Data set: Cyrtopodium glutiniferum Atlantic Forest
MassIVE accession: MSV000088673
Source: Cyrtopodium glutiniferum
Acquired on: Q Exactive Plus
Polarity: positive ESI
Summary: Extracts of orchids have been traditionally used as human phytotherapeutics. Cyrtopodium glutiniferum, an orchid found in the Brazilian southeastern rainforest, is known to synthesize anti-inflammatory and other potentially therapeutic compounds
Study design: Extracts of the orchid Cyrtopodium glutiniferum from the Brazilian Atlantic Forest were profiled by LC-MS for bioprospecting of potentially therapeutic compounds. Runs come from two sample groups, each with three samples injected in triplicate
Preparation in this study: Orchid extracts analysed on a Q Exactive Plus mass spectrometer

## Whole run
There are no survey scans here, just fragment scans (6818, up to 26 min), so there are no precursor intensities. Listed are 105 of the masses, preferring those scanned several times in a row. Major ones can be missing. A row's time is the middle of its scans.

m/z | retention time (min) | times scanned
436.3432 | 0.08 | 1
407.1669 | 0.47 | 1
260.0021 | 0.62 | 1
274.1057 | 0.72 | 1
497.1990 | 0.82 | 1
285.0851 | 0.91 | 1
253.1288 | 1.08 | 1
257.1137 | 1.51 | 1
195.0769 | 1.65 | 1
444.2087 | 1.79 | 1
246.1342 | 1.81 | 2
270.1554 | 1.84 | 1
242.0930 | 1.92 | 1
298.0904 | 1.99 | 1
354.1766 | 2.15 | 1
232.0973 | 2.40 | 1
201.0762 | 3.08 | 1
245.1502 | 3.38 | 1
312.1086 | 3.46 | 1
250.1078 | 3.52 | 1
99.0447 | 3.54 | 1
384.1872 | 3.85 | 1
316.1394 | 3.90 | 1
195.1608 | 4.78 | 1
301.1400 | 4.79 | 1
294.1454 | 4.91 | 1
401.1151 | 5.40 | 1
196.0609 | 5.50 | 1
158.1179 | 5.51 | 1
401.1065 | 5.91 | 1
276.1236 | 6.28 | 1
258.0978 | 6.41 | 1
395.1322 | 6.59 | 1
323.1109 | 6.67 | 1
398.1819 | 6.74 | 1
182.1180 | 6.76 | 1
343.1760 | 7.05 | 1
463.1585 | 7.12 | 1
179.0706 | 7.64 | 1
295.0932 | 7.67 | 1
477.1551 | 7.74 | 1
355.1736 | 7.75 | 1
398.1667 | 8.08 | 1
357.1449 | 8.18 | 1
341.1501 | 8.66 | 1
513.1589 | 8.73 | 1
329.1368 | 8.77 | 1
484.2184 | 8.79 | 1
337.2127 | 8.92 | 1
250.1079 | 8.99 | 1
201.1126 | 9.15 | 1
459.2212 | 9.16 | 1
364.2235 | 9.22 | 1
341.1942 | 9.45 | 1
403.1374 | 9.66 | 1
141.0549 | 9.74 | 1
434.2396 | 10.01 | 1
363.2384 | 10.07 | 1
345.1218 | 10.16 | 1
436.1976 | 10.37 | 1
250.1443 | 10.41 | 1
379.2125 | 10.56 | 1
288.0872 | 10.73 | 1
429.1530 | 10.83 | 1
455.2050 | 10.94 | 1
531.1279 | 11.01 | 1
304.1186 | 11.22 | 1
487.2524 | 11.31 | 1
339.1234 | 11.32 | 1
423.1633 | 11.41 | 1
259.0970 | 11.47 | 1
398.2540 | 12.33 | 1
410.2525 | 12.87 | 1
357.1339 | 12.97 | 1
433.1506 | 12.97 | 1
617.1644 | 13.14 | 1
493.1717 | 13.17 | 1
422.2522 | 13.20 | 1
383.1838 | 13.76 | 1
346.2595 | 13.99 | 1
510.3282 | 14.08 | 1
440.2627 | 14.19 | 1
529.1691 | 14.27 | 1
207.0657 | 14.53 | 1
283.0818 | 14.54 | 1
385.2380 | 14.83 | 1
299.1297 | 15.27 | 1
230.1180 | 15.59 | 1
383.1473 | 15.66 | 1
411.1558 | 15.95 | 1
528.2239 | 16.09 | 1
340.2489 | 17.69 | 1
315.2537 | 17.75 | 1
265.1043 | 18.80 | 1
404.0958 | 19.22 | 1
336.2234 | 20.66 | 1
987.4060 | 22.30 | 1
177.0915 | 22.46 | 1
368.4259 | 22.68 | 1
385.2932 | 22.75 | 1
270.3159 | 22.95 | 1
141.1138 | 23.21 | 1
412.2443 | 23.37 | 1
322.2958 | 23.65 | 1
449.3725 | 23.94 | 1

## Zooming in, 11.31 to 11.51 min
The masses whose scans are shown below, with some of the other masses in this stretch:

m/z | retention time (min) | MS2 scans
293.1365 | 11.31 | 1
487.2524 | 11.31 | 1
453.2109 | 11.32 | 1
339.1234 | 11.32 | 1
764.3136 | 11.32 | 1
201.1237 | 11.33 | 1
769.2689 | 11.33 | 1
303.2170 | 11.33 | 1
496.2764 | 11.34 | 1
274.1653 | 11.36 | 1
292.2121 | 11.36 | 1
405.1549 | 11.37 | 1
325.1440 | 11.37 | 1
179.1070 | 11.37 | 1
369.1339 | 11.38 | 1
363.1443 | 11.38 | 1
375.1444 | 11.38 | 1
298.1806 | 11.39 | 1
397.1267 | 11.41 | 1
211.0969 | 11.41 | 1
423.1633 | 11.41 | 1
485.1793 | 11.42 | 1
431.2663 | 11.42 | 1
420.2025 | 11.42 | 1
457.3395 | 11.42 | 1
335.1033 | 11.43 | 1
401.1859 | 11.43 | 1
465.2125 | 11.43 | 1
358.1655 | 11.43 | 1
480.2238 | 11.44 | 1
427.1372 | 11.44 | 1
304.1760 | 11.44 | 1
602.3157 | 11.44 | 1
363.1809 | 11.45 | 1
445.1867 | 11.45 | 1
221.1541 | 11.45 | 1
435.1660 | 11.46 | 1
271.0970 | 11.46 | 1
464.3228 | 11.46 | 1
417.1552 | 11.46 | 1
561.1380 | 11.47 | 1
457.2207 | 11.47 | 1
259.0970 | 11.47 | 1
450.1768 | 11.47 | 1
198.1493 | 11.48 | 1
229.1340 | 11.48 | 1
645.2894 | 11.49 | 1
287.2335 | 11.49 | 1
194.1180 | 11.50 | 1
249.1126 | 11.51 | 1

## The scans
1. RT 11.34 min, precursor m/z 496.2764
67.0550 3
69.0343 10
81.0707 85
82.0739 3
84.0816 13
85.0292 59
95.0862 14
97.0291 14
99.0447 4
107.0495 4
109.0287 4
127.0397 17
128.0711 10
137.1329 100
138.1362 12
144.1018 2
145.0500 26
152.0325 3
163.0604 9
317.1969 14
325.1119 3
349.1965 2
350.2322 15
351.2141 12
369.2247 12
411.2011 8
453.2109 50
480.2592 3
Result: C22H42NO11+; most likely C22H38O11 as [M+NH4]+. No structure assigned.
Chance of each structure for C22H38O11 [M+NH4]+:
- Jasminoside N, CC(C)=CCCC(C)=CCOC1OC(COC2OC(CO)C(O)C(O)C2O)C(O)C(O)C1O (0.12)
- C=CC(C)(CCC=C(C)C)OC1OC(CO)C(OC2OC(CO)C(O)C(O)C2O)C(O)C1O (0.09)
- CC(C)=CCCC(C)=CCOC1OC(CO)C(OC2OC(CO)C(O)C(O)C2O)C(O)C1O (0.06)
- C=CC(C)(CCC=C(C)C)OC1OC(COC2OC(CO)C(O)C(O)C2O)C(O)C(O)C1O (in silico) (0.03)
- other (0.70)
Annotated peaks:
- 317.1969 C16H29O6+
- 163.0604 C6H11O5+
- 145.0500 C6H9O4+
- 137.1329 C10H17+
- 127.0397 C6H7O3+
- 97.0291 C5H5O2+
- 95.0862 C7H11+
- 85.0292 C4H5O2+
- 81.0707 C6H9+
- 69.0343 C4H5O+

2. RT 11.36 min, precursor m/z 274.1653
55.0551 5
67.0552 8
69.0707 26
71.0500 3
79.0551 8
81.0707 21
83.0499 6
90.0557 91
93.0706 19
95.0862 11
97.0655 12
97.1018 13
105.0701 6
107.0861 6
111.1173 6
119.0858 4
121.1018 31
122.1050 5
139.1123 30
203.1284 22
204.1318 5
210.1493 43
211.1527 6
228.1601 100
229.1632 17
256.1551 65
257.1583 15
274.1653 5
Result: C13H24NO5+; most likely C13H23NO5 as [M+H]+. No structure assigned.
Chance of each structure for C13H23NO5 [M+H]+:
- 10-(1-carboxyethylamino)-10-oxodecanoic acid, CC(NC(=O)CCCCCCCCC(=O)O)C(=O)O (in silico) (0.21)
- other (0.79)
Annotated peaks:
- 274.1653 C13H24NO5+ (precursor)
- 256.1551 C13H22NO4+
- 228.1601 C12H22NO3+
- 210.1493 C12H20NO2+
- 203.1284 C10H19O4+
- 139.1123 C9H15O+
- 121.1018 C9H13+
- 119.0858 C9H11+
- 111.1173 C8H15+
- 107.0861 C8H11+
- 105.0701 C8H9+
- 97.1018 C7H13+
- 97.0655 C6H9O+
- 95.0862 C7H11+
- 93.0706 C7H9+
- 90.0557 C3H8NO2+
- 83.0499 C5H7O+
- 81.0707 C6H9+
- 79.0551 C6H7+
- 69.0707 C5H9+
- 67.0552 C5H7+
- 55.0551 C4H7+

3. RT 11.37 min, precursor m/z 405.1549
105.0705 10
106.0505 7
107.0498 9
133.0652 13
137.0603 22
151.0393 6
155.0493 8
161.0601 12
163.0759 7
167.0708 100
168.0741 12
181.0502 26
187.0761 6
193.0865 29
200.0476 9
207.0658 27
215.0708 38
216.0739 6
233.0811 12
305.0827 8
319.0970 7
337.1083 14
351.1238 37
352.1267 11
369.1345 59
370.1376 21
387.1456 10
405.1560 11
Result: C21H25O8+; most likely C21H24O8 as [M+H]+. No structure assigned.
Annotated peaks:
- 405.1560 C21H25O8+ (precursor)
- 387.1456 C21H23O7+
- 369.1345 C21H21O6+
- 351.1238 C21H19O5+
- 337.1083 C20H17O5+
- 305.0827 C19H13O4+
- 233.0811 C13H13O4+
- 215.0708 C13H11O3+
- 207.0658 C11H11O4+
- 193.0865 C11H13O3+
- 187.0761 C12H11O2+
- 181.0502 C9H9O4+
- 167.0708 C9H11O3+
- 163.0759 C10H11O2+
- 161.0601 C10H9O2+
- 155.0493 C11H7O+
- 151.0393 C8H7O3+
- 137.0603 C8H9O2+
- 133.0652 C9H9O+
- 107.0498 C7H7O+
- 105.0705 C8H9+

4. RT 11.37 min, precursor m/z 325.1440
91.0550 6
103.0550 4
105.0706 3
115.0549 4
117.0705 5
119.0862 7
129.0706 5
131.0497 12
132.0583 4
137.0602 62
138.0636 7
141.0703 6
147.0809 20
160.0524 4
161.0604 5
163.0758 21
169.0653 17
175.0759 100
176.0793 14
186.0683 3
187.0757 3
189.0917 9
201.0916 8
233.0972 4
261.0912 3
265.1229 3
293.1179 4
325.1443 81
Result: Ion formula C20H21O4+; adduct and structure open.
Chance of each structure for C20H22O5 [M+H-H2O]+:
- COc1cc(C=CCOCC=Cc2ccc(O)c(OC)c2)ccc1O (0.10)
- COc1cc(C2CCc3cc(C=CCO)cc(OC)c3O2)ccc1O (0.05)
- other (0.85)
Annotated peaks:
- 325.1443 C20H21O4+ (precursor)
- 293.1179 C19H17O3+
- 233.0972 C17H13O+
- 201.0916 C13H13O2+
- 189.0917 C12H13O2+
- 175.0759 C11H11O2+
- 169.0653 C12H9O+
- 163.0758 C10H11O2+
- 161.0604 C10H9O2+
- 147.0809 C10H11O+
- 141.0703 C11H9+
- 137.0602 C8H9O2+
- 131.0497 C9H7O+
- 129.0706 C10H9+
- 119.0862 C9H11+
- 117.0705 C9H9+
- 115.0549 C9H7+
- 103.0550 C8H7+
- 91.0550 C7H7+

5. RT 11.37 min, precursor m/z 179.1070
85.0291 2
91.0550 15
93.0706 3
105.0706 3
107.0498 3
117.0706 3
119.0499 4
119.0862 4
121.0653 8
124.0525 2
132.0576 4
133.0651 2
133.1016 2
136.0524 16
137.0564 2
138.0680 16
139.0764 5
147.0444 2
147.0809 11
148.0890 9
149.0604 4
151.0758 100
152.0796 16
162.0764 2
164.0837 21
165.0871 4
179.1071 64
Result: C11H15O2+; most likely C11H14O2 as [M+H]+. No structure assigned.
Chance of each structure for C11H14O2 [M+H]+:
- Methyl isoeugenol, CC=Cc1ccc(OC)c(OC)c1 (0.38)
- other (0.62)
Annotated peaks:
- 179.1071 C11H15O2+ (precursor)
- 164.0837 C10H12O2+•
- 151.0758 C9H11O2+
- 149.0604 C9H9O2+
- 147.0809 C10H11O+
- 139.0764 C8H11O2+
- 138.0680 C8H10O2+•
- 136.0524 C8H8O2+•
- 121.0653 C8H9O+
- 119.0862 C9H11+
- 119.0499 C8H7O+
- 91.0550 C7H7+

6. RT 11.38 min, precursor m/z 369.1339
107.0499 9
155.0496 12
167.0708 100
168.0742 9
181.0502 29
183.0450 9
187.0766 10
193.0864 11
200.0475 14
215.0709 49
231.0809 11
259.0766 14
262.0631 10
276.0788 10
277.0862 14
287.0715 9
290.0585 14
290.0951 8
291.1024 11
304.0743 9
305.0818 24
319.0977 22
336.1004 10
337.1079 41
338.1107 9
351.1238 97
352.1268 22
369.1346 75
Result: Elutes with scan 3, and together they fit one molecule, C21H24O8, as [M+H]+ there and [M+H-2H2O]+ here. That would make the ion C21H21O6+.
Annotated peaks:
- 369.1346 C21H21O6+ (precursor)
- 351.1238 C21H19O5+
- 337.1079 C20H17O5+
- 336.1004 C20H16O5+•
- 319.0977 C20H15O4+
- 305.0818 C19H13O4+
- 291.1024 C19H15O3+
- 290.0585 C18H10O4+•
- 287.0715 C19H11O3+
- 259.0766 C18H11O2+
- 231.0809 C17H11O+
- 215.0709 C13H11O3+
- 200.0475 C12H8O3+•
- 193.0864 C11H13O3+
- 187.0766 C12H11O2+
- 183.0450 C12H7O2+
- 181.0502 C9H9O4+
- 167.0708 C9H11O3+
- 155.0496 C11H7O+
- 107.0499 C7H7O+

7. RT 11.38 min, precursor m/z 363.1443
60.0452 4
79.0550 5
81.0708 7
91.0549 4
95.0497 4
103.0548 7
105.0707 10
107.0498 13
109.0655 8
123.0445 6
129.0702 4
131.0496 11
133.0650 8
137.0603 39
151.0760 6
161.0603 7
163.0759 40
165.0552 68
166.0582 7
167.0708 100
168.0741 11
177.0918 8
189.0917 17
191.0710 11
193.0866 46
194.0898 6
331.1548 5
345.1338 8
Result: Ion formula C19H23O7+; adduct and structure open.
Annotated peaks:
- 193.0866 C11H13O3+
- 191.0710 C11H11O3+
- 189.0917 C12H13O2+
- 177.0918 C11H13O2+
- 167.0708 C9H11O3+
- 165.0552 C9H9O3+
- 163.0759 C10H11O2+
- 161.0603 C10H9O2+
- 151.0760 C9H11O2+
- 137.0603 C8H9O2+
- 133.0650 C9H9O+
- 131.0496 C9H7O+
- 129.0702 C10H9+
- 123.0445 C7H7O2+
- 109.0655 C7H9O+
- 107.0498 C7H7O+
- 105.0707 C8H9+
- 103.0548 C8H7+
- 91.0549 C7H7+
- 81.0708 C6H9+
- 79.0550 C6H7+

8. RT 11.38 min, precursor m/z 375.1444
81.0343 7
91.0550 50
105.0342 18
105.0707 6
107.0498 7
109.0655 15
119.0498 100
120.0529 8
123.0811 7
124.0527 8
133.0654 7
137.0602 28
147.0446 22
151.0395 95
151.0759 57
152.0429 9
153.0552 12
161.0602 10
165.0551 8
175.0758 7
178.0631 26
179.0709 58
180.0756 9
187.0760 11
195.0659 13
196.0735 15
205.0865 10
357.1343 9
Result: C20H23O7+; most likely C20H22O7 as [M+H]+. No structure assigned.
Annotated peaks:
- 357.1343 C20H21O6+
- 205.0865 C12H13O3+
- 196.0735 C10H12O4+•
- 195.0659 C10H11O4+
- 187.0760 C12H11O2+
- 179.0709 C10H11O3+
- 178.0631 C10H10O3+•
- 175.0758 C11H11O2+
- 165.0551 C9H9O3+
- 161.0602 C10H9O2+
- 153.0552 C8H9O3+
- 151.0759 C9H11O2+
- 151.0395 C8H7O3+
- 147.0446 C9H7O2+
- 137.0602 C8H9O2+
- 133.0654 C9H9O+
- 123.0811 C8H11O+
- 119.0498 C8H7O+
- 109.0655 C7H9O+
- 107.0498 C7H7O+
- 105.0707 C8H9+
- 105.0342 C7H5O+
- 91.0550 C7H7+
- 81.0343 C5H5O+

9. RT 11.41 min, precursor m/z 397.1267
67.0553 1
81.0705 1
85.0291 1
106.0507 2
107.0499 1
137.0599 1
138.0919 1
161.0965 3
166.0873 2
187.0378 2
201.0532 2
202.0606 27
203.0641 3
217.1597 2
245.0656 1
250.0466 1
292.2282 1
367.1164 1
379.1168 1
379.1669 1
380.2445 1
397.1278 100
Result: Appears at about the same time as scan 8, and together they fit one molecule, C20H22O7, as [M+H]+ there and [M+Na]+ here. That would make the ion C20H22NaO7+.
Chance of each structure for C20H22O7 [M+Na]+:
- COc1cc(C(=O)C(CO)Oc2ccc(C=CCO)cc2OC)ccc1O (in silico) (0.18)
- COc1cc(C2Oc3cc(C=CCO)cc(OC)c3OC2CO)ccc1O (0.04)
- other (0.78)
Annotated peaks:
- 397.1278 C20H22NaO7+ (precursor)
- 202.0606 C10H11NaO3+•
- 201.0532 C10H10NaO3+
- 187.0378 C9H8NaO3+
- 161.0965 C11H13O+

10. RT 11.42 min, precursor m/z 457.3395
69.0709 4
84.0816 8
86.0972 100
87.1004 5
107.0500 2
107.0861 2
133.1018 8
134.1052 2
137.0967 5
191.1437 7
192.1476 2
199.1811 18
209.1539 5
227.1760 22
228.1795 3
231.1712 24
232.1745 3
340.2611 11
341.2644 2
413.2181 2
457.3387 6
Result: C23H45N4O5+; most likely C23H44N4O5 as [M+H]+. No structure assigned.
Annotated peaks:
- 457.3387 C23H45N4O5+ (precursor)
- 340.2611 C18H34N3O3+
- 231.1712 C11H23N2O3+
- 227.1760 C12H23N2O2+
- 209.1539 C13H21O2+
- 199.1811 C11H23N2O+
- 191.1437 C13H19O+
- 137.0967 C9H13O+
- 133.1018 C10H13+
- 86.0972 C5H12N+
- 84.0816 C5H10N+

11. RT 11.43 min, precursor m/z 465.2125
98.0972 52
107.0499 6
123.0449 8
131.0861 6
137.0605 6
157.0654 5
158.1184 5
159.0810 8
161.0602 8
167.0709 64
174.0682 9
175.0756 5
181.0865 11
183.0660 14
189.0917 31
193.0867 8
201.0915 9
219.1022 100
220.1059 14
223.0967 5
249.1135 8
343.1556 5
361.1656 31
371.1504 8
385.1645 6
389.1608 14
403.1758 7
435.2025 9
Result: C24H33O9+; most likely C24H32O9 as [M+H]+. No structure assigned.
Annotated peaks:
- 435.2025 C23H31O8+
- 389.1608 C21H25O7+
- 371.1504 C21H23O6+
- 361.1656 C20H25O6+
- 343.1556 C20H23O5+
- 249.1135 C14H17O4+
- 219.1022 C13H15O3+
- 201.0915 C13H13O2+
- 193.0867 C11H13O3+
- 189.0917 C12H13O2+
- 183.0660 C9H11O4+
- 181.0865 C10H13O3+
- 175.0756 C11H11O2+
- 167.0709 C9H11O3+
- 161.0602 C10H9O2+
- 159.0810 C11H11O+
- 157.0654 C11H9O+
- 137.0605 C8H9O2+
- 131.0861 C10H11+
- 123.0449 C7H7O2+
- 107.0499 C7H7O+

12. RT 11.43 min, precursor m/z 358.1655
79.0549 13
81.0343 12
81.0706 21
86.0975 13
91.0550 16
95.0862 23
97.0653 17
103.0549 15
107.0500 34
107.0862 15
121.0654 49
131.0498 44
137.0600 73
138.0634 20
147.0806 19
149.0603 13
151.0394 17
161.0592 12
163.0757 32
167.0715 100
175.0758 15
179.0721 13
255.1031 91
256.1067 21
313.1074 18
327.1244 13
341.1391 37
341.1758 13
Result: Ion formula C20H24NO5+; adduct and structure open.
Annotated peaks:
- 327.1244 C19H19O5+
- 255.1031 C16H15O3+
- 179.0721 C10H11O3+
- 175.0758 C11H11O2+
- 167.0715 C9H11O3+
- 163.0757 C10H11O2+
- 151.0394 C8H7O3+
- 149.0603 C9H9O2+
- 147.0806 C10H11O+
- 137.0600 C8H9O2+
- 131.0498 C9H7O+
- 121.0654 C8H9O+
- 107.0862 C8H11+
- 107.0500 C7H7O+
- 103.0549 C8H7+
- 97.0653 C6H9O+
- 95.0862 C7H11+
- 91.0550 C7H7+
- 81.0706 C6H9+
- 81.0343 C5H5O+
- 79.0549 C6H7+

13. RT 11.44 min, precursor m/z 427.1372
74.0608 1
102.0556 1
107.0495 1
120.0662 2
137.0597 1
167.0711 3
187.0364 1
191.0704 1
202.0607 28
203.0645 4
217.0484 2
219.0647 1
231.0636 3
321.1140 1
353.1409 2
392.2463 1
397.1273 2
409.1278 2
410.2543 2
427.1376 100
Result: Elutes with scan 3, and together they fit one molecule, C21H24O8, as [M+H]+ there and [M+Na]+ here. So this ion is probably C21H24NaO8+.
Chance of each structure for C21H24O8 [M+Na]+:
- COc1cc(C=CCO)ccc1OC(CO)C(=O)c1cc(OC)c(O)c(OC)c1 (in silico) (0.16)
- Nitidanin, COc1cc(C2Oc3cc(C=CCO)cc(OC)c3OC2CO)cc(OC)c1O (0.03)
- other (0.81)
Annotated peaks:
- 427.1376 C21H24NaO8+ (precursor)
- 409.1278 C21H22NaO7+
- 397.1273 C20H22NaO7+
- 353.1409 C21H21O5+
- 321.1140 C20H17O4+
- 231.0636 C11H12NaO4+
- 217.0484 C10H10NaO4+
- 202.0607 C10H11NaO3+•
- 191.0704 C11H11O3+
- 167.0711 C9H11O3+
- 137.0597 C8H9O2+
- 107.0495 C7H7O+

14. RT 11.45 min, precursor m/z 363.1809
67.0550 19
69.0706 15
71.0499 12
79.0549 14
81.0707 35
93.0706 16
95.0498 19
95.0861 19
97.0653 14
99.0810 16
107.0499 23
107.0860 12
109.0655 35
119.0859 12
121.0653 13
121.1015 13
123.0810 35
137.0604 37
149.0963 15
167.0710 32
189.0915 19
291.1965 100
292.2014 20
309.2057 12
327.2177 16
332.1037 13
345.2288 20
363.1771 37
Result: C20H27O6+; most likely C20H26O6 as [M+H]+. No structure assigned.
Annotated peaks:
- 291.1965 C18H27O3+
- 189.0915 C12H13O2+
- 167.0710 C9H11O3+
- 149.0963 C10H13O+
- 137.0604 C8H9O2+
- 123.0810 C8H11O+
- 121.1015 C9H13+
- 121.0653 C8H9O+
- 119.0859 C9H11+
- 109.0655 C7H9O+
- 107.0860 C8H11+
- 107.0499 C7H7O+
- 99.0810 C6H11O+
- 97.0653 C6H9O+
- 95.0861 C7H11+
- 95.0498 C6H7O+
- 93.0706 C7H9+
- 81.0707 C6H9+
- 79.0549 C6H7+
- 71.0499 C4H7O+
- 69.0706 C5H9+
- 67.0550 C5H7+

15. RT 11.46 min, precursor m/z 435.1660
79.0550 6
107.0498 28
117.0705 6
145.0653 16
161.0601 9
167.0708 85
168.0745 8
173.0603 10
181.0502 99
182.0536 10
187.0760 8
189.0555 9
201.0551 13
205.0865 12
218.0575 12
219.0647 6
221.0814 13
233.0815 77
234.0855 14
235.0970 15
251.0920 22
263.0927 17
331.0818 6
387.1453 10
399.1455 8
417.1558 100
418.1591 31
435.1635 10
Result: Tentatively Ciwujiatone, COc1cc(C(=O)C2COC(c3cc(OC)c(O)c(OC)c3)C2CO)cc(OC)c1O or a related isomer (C22H26O9, [M+H]+). Likely class: Furanoid lignans.
Chance of each structure for C22H26O9 [M+H]+:
- Ciwujiatone, COc1cc(C(=O)C2COC(c3cc(OC)c(O)c(OC)c3)C2CO)cc(OC)c1O (0.44)
- COc1cc(C2OCC3C2COC3(O)c2cc(OC)c(O)c(OC)c2)cc(OC)c1O (in silico) (0.03)
- other (0.53)
Annotated peaks:
- 435.1635 C22H27O9+ (precursor)
- 417.1558 C22H25O8+
- 399.1455 C22H23O7+
- 387.1453 C21H23O7+
- 263.0927 C14H15O5+
- 251.0920 C13H15O5+
- 235.0970 C13H15O4+
- 233.0815 C13H13O4+
- 221.0814 C12H13O4+
- 205.0865 C12H13O3+
- 201.0551 C12H9O3+
- 189.0555 C11H9O3+
- 187.0760 C12H11O2+
- 181.0502 C9H9O4+
- 173.0603 C11H9O2+
- 167.0708 C9H11O3+
- 161.0601 C10H9O2+
- 145.0653 C10H9O+
- 117.0705 C9H9+
- 107.0498 C7H7O+
- 79.0550 C6H7+

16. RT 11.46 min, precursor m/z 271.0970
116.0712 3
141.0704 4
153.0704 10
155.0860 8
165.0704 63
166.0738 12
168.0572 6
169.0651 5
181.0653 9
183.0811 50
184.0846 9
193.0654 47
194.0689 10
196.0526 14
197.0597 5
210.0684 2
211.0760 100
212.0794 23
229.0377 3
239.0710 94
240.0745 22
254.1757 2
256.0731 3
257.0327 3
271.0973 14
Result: Ion formula C16H15O4+; adduct and structure open.
Annotated peaks:
- 271.0973 C16H15O4+ (precursor)
- 239.0710 C15H11O3+
- 211.0760 C14H11O2+
- 196.0526 C13H8O2+•
- 193.0654 C14H9O+
- 183.0811 C13H11O+
- 181.0653 C13H9O+
- 169.0651 C12H9O+
- 165.0704 C13H9+
- 155.0860 C12H11+
- 153.0704 C12H9+
- 141.0704 C11H9+

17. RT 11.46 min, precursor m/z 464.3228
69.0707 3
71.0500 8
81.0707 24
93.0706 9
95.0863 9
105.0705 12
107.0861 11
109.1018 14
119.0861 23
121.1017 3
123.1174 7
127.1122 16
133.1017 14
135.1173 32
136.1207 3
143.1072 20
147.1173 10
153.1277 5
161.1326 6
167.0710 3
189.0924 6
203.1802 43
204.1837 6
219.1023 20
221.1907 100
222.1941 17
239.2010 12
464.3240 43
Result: C23H46NO8+; most likely C23H42O8 as [M+NH4]+. No structure assigned.
Annotated peaks:
- 464.3240 C23H46NO8+ (precursor)
- 239.2010 C15H27O2+
- 221.1907 C15H25O+
- 219.1023 C13H15O3+
- 203.1802 C15H23+
- 189.0924 C12H13O2+
- 161.1326 C12H17+
- 153.1277 C10H17O+
- 147.1173 C11H15+
- 143.1072 C8H15O2+
- 135.1173 C10H15+
- 133.1017 C10H13+
- 127.1122 C8H15O+
- 123.1174 C9H15+
- 119.0861 C9H11+
- 109.1018 C8H13+
- 107.0861 C8H11+
- 105.0705 C8H9+
- 95.0863 C7H11+
- 93.0706 C7H9+
- 81.0707 C6H9+
- 71.0500 C4H7O+

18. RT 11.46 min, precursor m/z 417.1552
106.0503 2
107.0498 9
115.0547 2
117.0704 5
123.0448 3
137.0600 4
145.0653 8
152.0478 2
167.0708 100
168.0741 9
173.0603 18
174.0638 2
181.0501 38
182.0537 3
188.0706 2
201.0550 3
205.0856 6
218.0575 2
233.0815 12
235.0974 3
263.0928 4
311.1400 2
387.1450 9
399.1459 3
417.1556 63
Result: Appears at about the same time as scan 15, and together they fit one molecule, C22H26O9, as [M+H]+ there and [M+H-H2O]+ here. That would make the ion C22H25O8+.
Chance of each structure for C22H26O9 [M+H-H2O]+:
- Ciwujiatone, COc1cc(C(=O)C2COC(c3cc(OC)c(O)c(OC)c3)C2CO)cc(OC)c1O (0.34)
- other (0.66)
Annotated peaks:
- 417.1556 C22H25O8+ (precursor)
- 387.1450 C21H23O7+
- 233.0815 C13H13O4+
- 181.0501 C9H9O4+
- 173.0603 C11H9O2+
- 167.0708 C9H11O3+
- 145.0653 C10H9O+
- 117.0704 C9H9+
- 107.0498 C7H7O+

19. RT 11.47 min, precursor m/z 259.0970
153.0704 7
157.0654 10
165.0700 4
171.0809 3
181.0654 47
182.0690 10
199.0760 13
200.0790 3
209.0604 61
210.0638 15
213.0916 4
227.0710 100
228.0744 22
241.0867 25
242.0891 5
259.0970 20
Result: Ion formula C15H15O4+; adduct and structure open.
Annotated peaks:
- 259.0970 C15H15O4+ (precursor)
- 241.0867 C15H13O3+
- 227.0710 C14H11O3+
- 209.0604 C14H9O2+
- 199.0760 C13H11O2+
- 181.0654 C13H9O+
- 157.0654 C11H9O+
- 153.0704 C12H9+

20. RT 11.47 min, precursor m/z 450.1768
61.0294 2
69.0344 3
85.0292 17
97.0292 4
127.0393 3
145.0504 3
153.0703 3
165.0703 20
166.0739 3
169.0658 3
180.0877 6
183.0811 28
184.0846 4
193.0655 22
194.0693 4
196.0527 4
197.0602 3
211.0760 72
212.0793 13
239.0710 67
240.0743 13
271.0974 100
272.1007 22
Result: C22H28NO9+; most likely C22H24O9 as [M+NH4]+. No structure assigned.
Annotated peaks:
- 271.0974 C16H15O4+
- 239.0710 C15H11O3+
- 211.0760 C14H11O2+
- 193.0655 C14H9O+
- 183.0811 C13H11O+
- 180.0877 C6H14NO5+
- 165.0703 C13H9+
- 97.0292 C5H5O2+
- 85.0292 C4H5O2+

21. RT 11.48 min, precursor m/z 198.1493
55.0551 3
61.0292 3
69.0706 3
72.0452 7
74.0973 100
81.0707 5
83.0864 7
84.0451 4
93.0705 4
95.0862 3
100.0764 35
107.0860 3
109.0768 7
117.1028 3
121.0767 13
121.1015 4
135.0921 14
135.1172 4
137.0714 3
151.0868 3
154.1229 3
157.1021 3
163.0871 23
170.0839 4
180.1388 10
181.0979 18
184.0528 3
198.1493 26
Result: Ion formula C11H20NO2+; adduct and structure open.
Annotated peaks:
- 198.1493 C11H20NO2+ (precursor)
- 180.1388 C11H18NO+
- 135.1172 C10H15+
- 100.0764 C5H10NO+
- 83.0864 C6H11+
- 81.0707 C6H9+
- 74.0973 C4H12N+
- 72.0452 C3H6NO+

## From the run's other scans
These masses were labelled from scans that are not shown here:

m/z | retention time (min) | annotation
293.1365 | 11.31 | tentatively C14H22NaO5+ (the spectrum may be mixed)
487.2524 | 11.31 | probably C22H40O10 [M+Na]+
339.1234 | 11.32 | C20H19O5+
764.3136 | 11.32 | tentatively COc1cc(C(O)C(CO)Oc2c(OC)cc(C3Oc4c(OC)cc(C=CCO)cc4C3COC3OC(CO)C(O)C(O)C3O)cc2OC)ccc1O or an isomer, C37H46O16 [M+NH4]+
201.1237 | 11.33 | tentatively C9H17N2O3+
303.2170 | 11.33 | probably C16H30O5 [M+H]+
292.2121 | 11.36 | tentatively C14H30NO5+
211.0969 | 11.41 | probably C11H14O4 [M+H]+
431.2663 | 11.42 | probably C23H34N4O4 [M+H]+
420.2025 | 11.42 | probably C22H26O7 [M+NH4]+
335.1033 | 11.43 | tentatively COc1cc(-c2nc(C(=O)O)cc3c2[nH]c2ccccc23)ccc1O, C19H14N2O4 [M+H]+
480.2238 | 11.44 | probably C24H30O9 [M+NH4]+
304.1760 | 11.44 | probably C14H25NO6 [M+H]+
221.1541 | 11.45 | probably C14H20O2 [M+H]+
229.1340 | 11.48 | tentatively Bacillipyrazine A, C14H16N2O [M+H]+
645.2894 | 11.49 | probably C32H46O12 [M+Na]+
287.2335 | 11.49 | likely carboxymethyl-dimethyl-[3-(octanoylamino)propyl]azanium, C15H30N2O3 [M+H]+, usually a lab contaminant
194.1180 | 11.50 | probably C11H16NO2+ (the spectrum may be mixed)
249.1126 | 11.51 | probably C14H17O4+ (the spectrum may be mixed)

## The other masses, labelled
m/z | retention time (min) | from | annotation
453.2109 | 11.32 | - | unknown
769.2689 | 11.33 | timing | probably [M+Na]+ of the molecule that gives 764.3136 (C37H46O16)
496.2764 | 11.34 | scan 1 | probably C22H38O11 [M+NH4]+
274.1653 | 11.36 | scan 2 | probably C13H23NO5 [M+H]+
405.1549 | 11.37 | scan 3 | probably C21H24O8 [M+H]+
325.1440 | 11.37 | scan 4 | C20H21O4+
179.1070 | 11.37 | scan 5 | probably C11H14O2 [M+H]+
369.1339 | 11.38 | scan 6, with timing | probably [M+H-2H2O]+ of the molecule that gives 405.1549 (C21H24O8)
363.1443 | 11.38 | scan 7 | C19H23O7+
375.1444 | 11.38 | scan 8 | probably C20H22O7 [M+H]+
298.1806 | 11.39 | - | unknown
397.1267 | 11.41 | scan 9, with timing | probably [M+Na]+ of the molecule that gives 375.1444 (C20H22O7)
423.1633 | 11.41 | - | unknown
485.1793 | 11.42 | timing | probably [M+Na]+ of the molecule that gives 480.2238 (C24H30O9)
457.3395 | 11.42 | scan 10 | probably C23H44N4O5 [M+H]+
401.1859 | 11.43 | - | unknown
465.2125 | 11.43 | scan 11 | probably C24H32O9 [M+H]+
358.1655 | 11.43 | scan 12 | C20H24NO5+
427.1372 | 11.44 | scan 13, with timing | probably [M+Na]+ of the molecule that gives 405.1549 (C21H24O8)
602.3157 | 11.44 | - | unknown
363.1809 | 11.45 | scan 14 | probably C20H26O6 [M+H]+
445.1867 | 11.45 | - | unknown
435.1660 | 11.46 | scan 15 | tentatively Ciwujiatone or an isomer, C22H26O9 [M+H]+
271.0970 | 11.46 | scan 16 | C16H15O4+
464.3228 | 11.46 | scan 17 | probably C23H42O8 [M+NH4]+
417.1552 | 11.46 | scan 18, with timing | probably [M+H-H2O]+ of the molecule that gives 435.1660 (tentatively Ciwujiatone or an isomer)
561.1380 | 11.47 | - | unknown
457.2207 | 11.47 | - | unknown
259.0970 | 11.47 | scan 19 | C15H15O4+
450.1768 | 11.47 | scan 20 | probably C22H24O9 [M+NH4]+
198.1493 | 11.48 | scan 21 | C11H20NO2+

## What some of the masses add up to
- At 11.32 min, 2 masses probably come from one molecule, tentatively COc1cc(C(O)C(CO)Oc2c(OC)cc(C3Oc4c(OC)cc(C=CCO)cc4C3COC3OC(CO)C(O)C(O)C3O)cc2OC)ccc1O or an isomer (C37H46O16): 764.3136 [M+NH4]+ and 769.2689 [M+Na]+.
- At 11.37 min, 3 masses probably come from one molecule, C21H24O8: 405.1549 [M+H]+, 427.1372 [M+Na]+ and 369.1339 [M+H-2H2O]+.
- At 11.38 min, 2 masses probably come from one molecule, C20H22O7: 375.1444 [M+H]+ and 397.1267 [M+Na]+.
- At 11.44 min, 2 masses probably come from one molecule, C24H30O9: 480.2238 [M+NH4]+ and 485.1793 [M+Na]+.
- At 11.46 min, 2 masses probably come from one molecule, tentatively Ciwujiatone or an isomer (C22H26O9): 435.1660 [M+H]+ and 417.1552 [M+H-H2O]+.